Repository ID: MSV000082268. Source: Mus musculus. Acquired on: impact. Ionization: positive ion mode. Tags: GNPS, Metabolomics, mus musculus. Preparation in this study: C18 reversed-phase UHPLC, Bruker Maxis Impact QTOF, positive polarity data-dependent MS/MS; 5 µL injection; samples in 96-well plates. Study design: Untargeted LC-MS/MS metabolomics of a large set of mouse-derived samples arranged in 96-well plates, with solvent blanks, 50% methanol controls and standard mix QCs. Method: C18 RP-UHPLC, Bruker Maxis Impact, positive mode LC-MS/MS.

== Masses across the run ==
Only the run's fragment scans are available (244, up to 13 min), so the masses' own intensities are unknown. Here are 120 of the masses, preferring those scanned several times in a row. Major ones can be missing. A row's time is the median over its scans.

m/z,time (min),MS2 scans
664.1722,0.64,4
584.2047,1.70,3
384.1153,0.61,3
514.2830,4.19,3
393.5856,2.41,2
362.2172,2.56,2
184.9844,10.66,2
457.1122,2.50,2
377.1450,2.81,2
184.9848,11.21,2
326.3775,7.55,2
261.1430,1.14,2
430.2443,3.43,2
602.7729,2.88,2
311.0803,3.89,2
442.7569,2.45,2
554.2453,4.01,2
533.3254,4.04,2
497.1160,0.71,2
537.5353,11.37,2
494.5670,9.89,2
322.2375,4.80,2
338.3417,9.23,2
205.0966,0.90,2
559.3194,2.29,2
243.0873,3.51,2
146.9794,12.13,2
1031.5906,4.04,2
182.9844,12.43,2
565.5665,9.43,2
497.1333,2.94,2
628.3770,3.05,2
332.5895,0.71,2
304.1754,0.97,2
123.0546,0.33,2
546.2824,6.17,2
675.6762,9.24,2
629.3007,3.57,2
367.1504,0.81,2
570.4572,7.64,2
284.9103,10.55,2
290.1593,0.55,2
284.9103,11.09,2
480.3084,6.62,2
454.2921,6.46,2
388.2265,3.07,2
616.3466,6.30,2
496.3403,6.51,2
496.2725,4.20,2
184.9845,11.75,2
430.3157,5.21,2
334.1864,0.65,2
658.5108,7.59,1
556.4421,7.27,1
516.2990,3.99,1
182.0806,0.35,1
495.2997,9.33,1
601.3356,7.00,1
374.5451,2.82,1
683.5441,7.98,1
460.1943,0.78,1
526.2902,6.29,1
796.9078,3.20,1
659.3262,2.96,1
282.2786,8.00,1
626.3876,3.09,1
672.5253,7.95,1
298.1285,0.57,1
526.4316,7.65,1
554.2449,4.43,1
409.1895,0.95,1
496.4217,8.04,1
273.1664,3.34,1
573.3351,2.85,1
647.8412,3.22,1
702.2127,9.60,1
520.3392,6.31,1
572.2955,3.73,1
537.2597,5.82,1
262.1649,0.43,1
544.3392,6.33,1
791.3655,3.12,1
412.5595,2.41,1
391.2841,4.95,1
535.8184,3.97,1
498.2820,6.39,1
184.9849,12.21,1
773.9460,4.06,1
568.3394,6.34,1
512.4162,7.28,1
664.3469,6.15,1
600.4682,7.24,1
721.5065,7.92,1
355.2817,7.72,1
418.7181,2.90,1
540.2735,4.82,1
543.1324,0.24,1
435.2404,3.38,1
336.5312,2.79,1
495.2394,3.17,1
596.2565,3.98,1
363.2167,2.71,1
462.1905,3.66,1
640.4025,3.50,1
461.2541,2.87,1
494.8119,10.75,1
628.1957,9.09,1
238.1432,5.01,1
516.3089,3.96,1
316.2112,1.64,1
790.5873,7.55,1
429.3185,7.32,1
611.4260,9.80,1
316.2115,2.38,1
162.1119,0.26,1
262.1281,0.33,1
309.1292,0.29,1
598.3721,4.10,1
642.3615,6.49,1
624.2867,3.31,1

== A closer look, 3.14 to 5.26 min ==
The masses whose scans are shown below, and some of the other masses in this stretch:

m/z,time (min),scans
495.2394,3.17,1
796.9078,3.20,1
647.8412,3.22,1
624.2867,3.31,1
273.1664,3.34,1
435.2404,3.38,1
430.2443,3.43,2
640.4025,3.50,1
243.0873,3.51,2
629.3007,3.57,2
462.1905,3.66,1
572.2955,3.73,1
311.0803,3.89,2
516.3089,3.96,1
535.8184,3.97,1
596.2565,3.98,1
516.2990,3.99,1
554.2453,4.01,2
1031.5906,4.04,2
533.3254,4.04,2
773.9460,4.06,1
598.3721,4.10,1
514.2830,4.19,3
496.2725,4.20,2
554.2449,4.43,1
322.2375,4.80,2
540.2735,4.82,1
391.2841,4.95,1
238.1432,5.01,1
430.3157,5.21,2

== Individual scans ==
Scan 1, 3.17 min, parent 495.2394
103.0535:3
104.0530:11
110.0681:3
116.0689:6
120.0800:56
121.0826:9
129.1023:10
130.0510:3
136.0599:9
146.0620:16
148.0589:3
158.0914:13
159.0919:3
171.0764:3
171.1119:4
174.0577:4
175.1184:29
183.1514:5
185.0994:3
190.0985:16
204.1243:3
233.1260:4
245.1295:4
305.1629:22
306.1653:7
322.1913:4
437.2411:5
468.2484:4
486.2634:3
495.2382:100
Ion C22H35N6O5S+, likely [M+H]+ of C22H34N6O5S; structure open.
Fragment ions: 103.0535 C8H7+; 104.0530 C4H10NS+; 120.0800 C8H10N+; 129.1023 C6H13N2O+; 136.0599 C4H10NO4+; 146.0620 C6H12NOS+; 148.0589 C5H10NO4+; 158.0914 C6H12N3O2+; 171.0764 C7H11N2O3+; 171.1119 C8H15N2O2+; 174.0577 C7H12NO2S+; 175.1184 C6H15N4O2+; 495.2382 precursor
Ranked candidates for C22H34N6O5S [M+H]+: CSCCC(NC(C)=O)C(=O)NC(Cc1ccccc1)C(=O)NC(CCCNC(=N)N)C(=O)O (in silico) 0.12; something else 0.88

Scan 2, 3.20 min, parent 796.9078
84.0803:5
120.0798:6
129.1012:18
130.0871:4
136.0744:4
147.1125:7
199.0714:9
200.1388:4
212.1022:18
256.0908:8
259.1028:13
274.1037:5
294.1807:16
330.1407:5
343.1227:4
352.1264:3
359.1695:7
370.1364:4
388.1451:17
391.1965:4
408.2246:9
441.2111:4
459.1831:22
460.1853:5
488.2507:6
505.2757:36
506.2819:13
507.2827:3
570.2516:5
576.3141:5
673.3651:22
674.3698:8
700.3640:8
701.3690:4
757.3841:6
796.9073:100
Small ions: 120.0798 C8H10N+, 84.0803 C5H10N+.

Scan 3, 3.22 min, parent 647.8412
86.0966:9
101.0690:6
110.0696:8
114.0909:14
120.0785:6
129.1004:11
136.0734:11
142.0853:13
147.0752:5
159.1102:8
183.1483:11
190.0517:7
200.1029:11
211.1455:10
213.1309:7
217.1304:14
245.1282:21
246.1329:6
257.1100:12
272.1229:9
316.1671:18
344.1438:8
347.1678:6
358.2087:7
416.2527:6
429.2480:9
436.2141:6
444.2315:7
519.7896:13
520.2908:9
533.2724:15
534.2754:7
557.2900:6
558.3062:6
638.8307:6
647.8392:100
Small ions: 147.0752 C5H11N2O3+, 114.0909 C6H12NO+, 86.0966 C5H12N+.

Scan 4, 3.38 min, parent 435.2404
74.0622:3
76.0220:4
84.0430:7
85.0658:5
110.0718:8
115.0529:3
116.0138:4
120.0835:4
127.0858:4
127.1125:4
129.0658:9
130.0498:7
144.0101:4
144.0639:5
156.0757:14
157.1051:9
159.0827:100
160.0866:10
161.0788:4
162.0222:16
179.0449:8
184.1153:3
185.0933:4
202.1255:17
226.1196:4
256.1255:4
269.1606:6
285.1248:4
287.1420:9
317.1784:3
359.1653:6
Small ions: 156.0757 C6H10N3O2+, 130.0498 C5H8NO3+.

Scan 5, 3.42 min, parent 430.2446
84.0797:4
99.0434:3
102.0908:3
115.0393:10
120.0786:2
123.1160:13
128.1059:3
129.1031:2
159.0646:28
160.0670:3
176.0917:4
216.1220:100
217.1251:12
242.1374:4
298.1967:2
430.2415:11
Likely COC(=O)CCC(=O)OCCN1C(C)(C)CC(OC(=O)CCC(=O)OC)CC1(C)C (C21H35NO8, [M+H]+).
Fragment ions: 115.0393 C5H7O3+ from *C(=O)CCC(=O)OC; 123.1160 C9H15+; 159.0646 C7H11O4+ from *CCOC(=O)CCC(=O)OC; 176.0917 C7H14NO4+; 216.1220 C10H18NO4+; 242.1374 C12H20NO4+; 430.2415 precursor
Ranked candidates for C21H35NO8 [M+H]+: COC(=O)CCC(=O)OCCN1C(C)(C)CC(OC(=O)CCC(=O)OC)CC1(C)C 0.78; something else 0.22

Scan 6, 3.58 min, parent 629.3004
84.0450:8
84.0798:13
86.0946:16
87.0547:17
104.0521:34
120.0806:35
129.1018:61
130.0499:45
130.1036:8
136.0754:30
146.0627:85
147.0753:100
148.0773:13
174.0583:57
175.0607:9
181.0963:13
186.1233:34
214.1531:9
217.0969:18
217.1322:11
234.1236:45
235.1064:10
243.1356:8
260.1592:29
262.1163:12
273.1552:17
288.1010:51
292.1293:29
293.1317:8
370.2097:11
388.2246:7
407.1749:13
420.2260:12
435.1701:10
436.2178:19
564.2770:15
Small ions: 147.0753 C5H11N2O3+, 136.0754 C8H10NO+, 130.0499 C5H8NO3+, 129.1018 C6H13N2O+, 120.0806 C8H10N+, 87.0547 C3H7N2O+, 84.0798 C5H10N+.

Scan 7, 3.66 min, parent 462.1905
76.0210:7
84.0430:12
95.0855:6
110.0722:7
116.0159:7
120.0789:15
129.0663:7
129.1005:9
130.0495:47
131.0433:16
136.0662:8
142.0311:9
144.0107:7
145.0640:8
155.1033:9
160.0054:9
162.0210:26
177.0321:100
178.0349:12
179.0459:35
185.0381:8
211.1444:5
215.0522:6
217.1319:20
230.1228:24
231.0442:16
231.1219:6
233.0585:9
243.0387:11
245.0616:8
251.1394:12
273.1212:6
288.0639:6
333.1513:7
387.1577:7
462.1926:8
Ion C19H32N3O8S+, likely [M+H]+ of C19H31N3O8S; structure open.
Fragment ions: 76.0210 C2H6NS+; 84.0430 C4H6NO+; 95.0855 C7H11+; 116.0159 C4H6NOS+; 130.0495 C5H8NO3+; 142.0311 C6H8NOS+; 144.0107 C5H6NO2S+; 145.0640 C10H9O+; 160.0054 C5H6NO3S+; 162.0210 C5H8NO3S+; 215.0522 C13H11OS+; 217.1319 C13H17N2O+; 231.1219 C11H19O5+; 243.0387 C12H7N2O4+; 245.0616 C14H13O2S+; 251.1394 C16H17N3+•; 288.0639 C10H14N3O5S+; 387.1577 C17H27N2O6S+ loss of C2H5NO2; 462.1926 precursor

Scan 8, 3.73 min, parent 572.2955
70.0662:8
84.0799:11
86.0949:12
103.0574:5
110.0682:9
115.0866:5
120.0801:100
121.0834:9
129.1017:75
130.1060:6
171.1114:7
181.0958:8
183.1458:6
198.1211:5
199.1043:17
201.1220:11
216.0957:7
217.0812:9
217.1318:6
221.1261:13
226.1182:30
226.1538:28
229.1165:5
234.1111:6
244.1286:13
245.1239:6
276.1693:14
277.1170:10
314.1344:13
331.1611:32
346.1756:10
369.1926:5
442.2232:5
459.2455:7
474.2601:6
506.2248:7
Small ions: 129.1017 C6H13N2O+, 120.0801 C8H10N+, 84.0799 C5H10N+.

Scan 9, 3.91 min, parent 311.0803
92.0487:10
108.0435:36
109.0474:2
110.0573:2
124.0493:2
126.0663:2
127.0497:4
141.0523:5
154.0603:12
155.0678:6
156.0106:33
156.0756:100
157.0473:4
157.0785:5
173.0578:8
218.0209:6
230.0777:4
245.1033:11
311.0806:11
Likely Sulfadimethoxine, COc1cc(NS(=O)(=O)c2ccc(N)cc2)nc(OC)n1 (C12H14N4O4S, [M+H]+). Likely class: Benzene and substituted derivatives.
Fragment ions: 92.0487 C6H6N+ from *c1ccc(N)cc1; 108.0435 C6H6NO+; 127.0497 C5H7N2O2+; 154.0603 C6H8N3O2+ from *Nc1cc(OC)nc(OC)n1; 156.0106 C6H6NO2S+ from *S(=O)(=O)c1ccc(N)cc1; 156.0756 C6H10N3O2+ from *Nc1cc(OC)nc(OC)n1; 218.0209 C6H8N3O4S+ from *S(=O)(=O)Nc1cc(OC)nc(OC)n1; 245.1033 C12H13N4O2+ loss of H2O2S; 311.0806 precursor
Ranked candidates for C12H14N4O4S [M+H]+: Sulfadimethoxine, COc1cc(NS(=O)(=O)c2ccc(N)cc2)nc(OC)n1 0.79; sulphamoprine, COc1cc(OC)nc(NS(=O)(=O)c2ccc(N)cc2)n1 0.09; Sulfadoxine, COc1ncnc(NS(=O)(=O)c2ccc(N)cc2)c1OC 0.05; something else 0.07

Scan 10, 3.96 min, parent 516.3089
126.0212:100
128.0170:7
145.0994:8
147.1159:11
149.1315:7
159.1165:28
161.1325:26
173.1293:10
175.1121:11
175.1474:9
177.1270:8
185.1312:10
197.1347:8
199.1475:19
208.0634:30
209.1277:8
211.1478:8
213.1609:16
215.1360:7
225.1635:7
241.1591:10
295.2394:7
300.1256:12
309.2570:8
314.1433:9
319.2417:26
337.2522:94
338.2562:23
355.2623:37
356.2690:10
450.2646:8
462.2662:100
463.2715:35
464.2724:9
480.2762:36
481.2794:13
Small ions: 161.1325 C12H17+, 159.1165 C12H15+, 149.1315 C11H17+, 147.1159 C11H15+.

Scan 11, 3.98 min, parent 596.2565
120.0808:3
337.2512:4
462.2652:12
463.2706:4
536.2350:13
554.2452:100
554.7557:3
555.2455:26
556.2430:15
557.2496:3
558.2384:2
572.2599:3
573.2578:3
Ion C26H46NO10S2+, likely [M+H]+ of C26H45NO10S2; structure open.
Fragment ions: 337.2512 C24H33O+; 462.2652 C22H40NO9+; 554.2452 C24H44NO9S2+ loss of C2H2O
Ranked candidates for C26H45NO10S2 [M+H]+: 3-Sulfocholyltaurine, CC(CCC(=O)NCCS(=O)(=O)O)C1CCC2C3C(O)CC4CC(OS(=O)(=O)O)CCC4(C)C3CC(O)C12C 0.45; CC(CCC(=O)NCCS(=O)(=O)O)C1CCC2C3C(OS(=O)(=O)O)CC4CC(O)CCC4(C)C3CC(O)C12C 0.07; something else 0.48

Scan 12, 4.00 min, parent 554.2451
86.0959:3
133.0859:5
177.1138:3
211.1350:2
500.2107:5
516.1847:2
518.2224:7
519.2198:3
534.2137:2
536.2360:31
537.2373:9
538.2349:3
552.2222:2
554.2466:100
Precursor loses 2 H2O to 518.2224, 3 H2O to 500.2107. Small ions: 133.0859 C6H13O3+, 86.0959 C5H12N+.

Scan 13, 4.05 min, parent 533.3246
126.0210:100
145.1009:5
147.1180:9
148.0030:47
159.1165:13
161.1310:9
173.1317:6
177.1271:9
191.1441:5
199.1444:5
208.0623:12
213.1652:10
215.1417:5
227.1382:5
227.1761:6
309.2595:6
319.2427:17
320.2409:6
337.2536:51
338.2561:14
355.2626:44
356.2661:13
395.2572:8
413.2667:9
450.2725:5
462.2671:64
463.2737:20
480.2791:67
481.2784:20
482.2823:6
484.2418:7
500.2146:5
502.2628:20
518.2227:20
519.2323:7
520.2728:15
Tentatively taurohyocholic acid, CC(CCC(=O)NCCS(=O)(=O)O)C1CCC2C3C(O)C(O)C4CC(O)CCC4(C)C3CCC12C (C26H45NO7S, [M+NH4]+). Likely class: Steroids and steroid derivatives.
Fragment ions: 126.0210 C2H8NO3S+; 145.1009 C11H13+; 159.1165 C12H15+; 161.1310 C12H17+; 173.1317 C13H17+; 177.1271 C12H17O+; 208.0623 C7H14NO4S+; 213.1652 C13H25S+; 215.1417 C15H19O+; 227.1382 C11H19N2O3+; 309.2595 C20H37S+; 319.2427 C21H35S+; 320.2409 C16H34NO5+; 337.2536 C21H37OS+; 355.2626 C24H35O2+; 395.2572 C18H39N2O5S+; 413.2667 C18H41N2O6S+; 462.2671 C26H40NO4S+; 463.2737 C26H41NO4S+•
Ranked candidates for C26H45NO7S [M+NH4]+: taurohyocholic acid, CC(CCC(=O)NCCS(=O)(=O)O)C1CCC2C3C(O)C(O)C4CC(O)CCC4(C)C3CCC12C 0.66; CC(CCC(=O)NCCS(=O)(=O)O)C1CCC2C3(O)CCC4CC(O)CCC4(C)C3CC(O)C12C 0.05; something else 0.29

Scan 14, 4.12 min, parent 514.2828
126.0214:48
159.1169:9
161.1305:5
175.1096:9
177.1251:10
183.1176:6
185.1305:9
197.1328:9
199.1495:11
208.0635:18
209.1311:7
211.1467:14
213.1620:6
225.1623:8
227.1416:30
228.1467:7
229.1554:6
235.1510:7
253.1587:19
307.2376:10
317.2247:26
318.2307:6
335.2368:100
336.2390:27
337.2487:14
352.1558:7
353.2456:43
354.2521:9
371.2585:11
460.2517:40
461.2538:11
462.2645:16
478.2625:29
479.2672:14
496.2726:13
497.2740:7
Tentatively 7-oxo-taurodeoxycholate, CC(CCC(=O)NCCS(=O)(=O)O)C1CCC2C3C(=O)CC4CC(O)CCC4(C)C3CC(O)C12C (C26H43NO7S, [M+H]+).
Fragment ions: 126.0214 C2H8NO3S+; 159.1169 C12H15+; 199.1495 C12H23S+; 208.0635 C7H14NO4S+; 209.1311 C16H17+; 211.1467 C16H19+; 213.1620 C16H21+; 225.1623 C17H21+; 227.1416 C16H19O+; 235.1510 C15H23S+; 253.1587 C18H21O+; 317.2247 C24H29+; 335.2368 C24H31O+; 352.1558 C18H26NO4S+; 353.2456 C24H33O2+; 371.2585 C21H39O3S+; 460.2517 C26H38NO4S+ loss of 3 H2O; 496.2726 C26H42NO6S+ loss of H2O
Ranked candidates for C26H43NO7S [M+H]+: 7-oxo-taurodeoxycholate, CC(CCC(=O)NCCS(=O)(=O)O)C1CCC2C3C(=O)CC4CC(O)CCC4(C)C3CC(O)C12C 0.70; something else 0.30

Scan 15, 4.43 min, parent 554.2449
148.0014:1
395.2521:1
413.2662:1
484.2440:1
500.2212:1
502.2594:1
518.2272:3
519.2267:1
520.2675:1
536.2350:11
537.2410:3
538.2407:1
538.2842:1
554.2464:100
Tentative formulas, best first: C27H35F3N3O6+ 0.11; C27H37N3NaO8+ 0.10.

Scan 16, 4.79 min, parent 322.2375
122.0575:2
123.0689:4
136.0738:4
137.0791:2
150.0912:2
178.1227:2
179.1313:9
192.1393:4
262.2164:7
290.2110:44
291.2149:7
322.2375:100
Ion C19H32NO3+, likely [M+H]+ of C19H31NO3; structure open. A better scan would help confirm this.
Fragment ions: 262.2164 C17H28NO+ loss of C2H4O2; 290.2110 C18H28NO2+ loss of CH4O; 322.2375 precursor
Ranked candidates for C19H31NO3 [M+H]+: Penicolinate D, COC(=O)c1ccc(CCCCCCCCCCC(C)O)cn1 0.09; CCCCCCCCC1CCC(O)c2[nH]c(C)c(OC)c(=O)c21 0.03; something else 0.88

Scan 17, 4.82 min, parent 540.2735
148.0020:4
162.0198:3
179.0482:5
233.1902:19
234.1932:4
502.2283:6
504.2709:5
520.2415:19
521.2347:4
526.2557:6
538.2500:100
Ion formula probably C26H42N3O7S+. A better scan would help confirm this. Much of the strong signal is not assigned to this ion.

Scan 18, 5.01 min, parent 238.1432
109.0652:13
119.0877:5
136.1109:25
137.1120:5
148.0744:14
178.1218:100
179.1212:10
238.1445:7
Ion C13H20NO3+, likely [M+H]+ of C13H19NO3; structure open.
Fragment ions: 109.0652 C7H9O+; 136.1109 C9H14N+; 148.0744 C9H10NO+ loss of C4H10O2; 178.1218 C11H16NO+ loss of C2H4O2; 238.1445 precursor

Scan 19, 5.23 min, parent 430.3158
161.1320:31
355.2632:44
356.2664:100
Ion formula C23H44NO6+; adduct and structure open. A better scan would help confirm this. Much of the strong signal is not assigned to this ion.

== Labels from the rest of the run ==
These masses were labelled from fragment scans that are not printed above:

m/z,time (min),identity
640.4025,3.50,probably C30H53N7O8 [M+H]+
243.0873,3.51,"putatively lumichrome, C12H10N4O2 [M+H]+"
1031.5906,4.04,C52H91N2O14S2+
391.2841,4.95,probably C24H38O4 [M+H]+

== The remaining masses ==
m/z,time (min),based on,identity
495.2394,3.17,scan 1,probably C22H34N6O5S [M+H]+
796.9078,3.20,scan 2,unknown
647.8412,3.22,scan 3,unknown
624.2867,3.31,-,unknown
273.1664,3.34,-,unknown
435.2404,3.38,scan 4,unknown
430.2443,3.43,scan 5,"likely COC(=O)CCC(=O)OCCN1C(C)(C)CC(OC(=O)CCC(=O)OC)CC1(C)C, C21H35NO8 [M+H]+, usually a lab contaminant"
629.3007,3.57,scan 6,unknown
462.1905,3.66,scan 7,probably C19H31N3O8S [M+H]+
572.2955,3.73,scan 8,unknown
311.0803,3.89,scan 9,"likely Sulfadimethoxine, C12H14N4O4S [M+H]+, often an added standard"
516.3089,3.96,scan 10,unknown
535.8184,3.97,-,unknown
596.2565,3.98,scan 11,probably C26H45NO10S2 [M+H]+
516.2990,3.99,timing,probably [M+H]+ of the molecule that gives 533.3254 (tentatively taurohyocholic acid)
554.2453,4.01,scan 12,unknown
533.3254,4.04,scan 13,"tentatively taurohyocholic acid, C26H45NO7S [M+NH4]+"
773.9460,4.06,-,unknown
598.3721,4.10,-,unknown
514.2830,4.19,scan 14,"tentatively 7-oxo-taurodeoxycholate, C26H43NO7S [M+H]+"
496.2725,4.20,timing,probably [M+H-H2O]+ of the molecule that gives 514.2830 (tentatively 7-oxo-taurodeoxycholate)
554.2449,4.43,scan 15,unknown
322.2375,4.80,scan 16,probably C19H31NO3 [M+H]+
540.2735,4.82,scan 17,tentatively C26H42N3O7S+ (the spectrum may be mixed)
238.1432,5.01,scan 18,probably C13H19NO3 [M+H]+
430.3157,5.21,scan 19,probably C23H44NO6+ (the spectrum may be mixed)

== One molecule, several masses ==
- At 4.04 min, 2 masses probably come from one molecule, tentatively taurohyocholic acid (C26H45NO7S): 533.3254 [M+NH4]+ and 516.2990 [M+H]+.
- At 4.19 min, 2 masses probably come from one molecule, tentatively 7-oxo-taurodeoxycholate (C26H43NO7S): 514.2830 [M+H]+ and 496.2725 [M+H-H2O]+.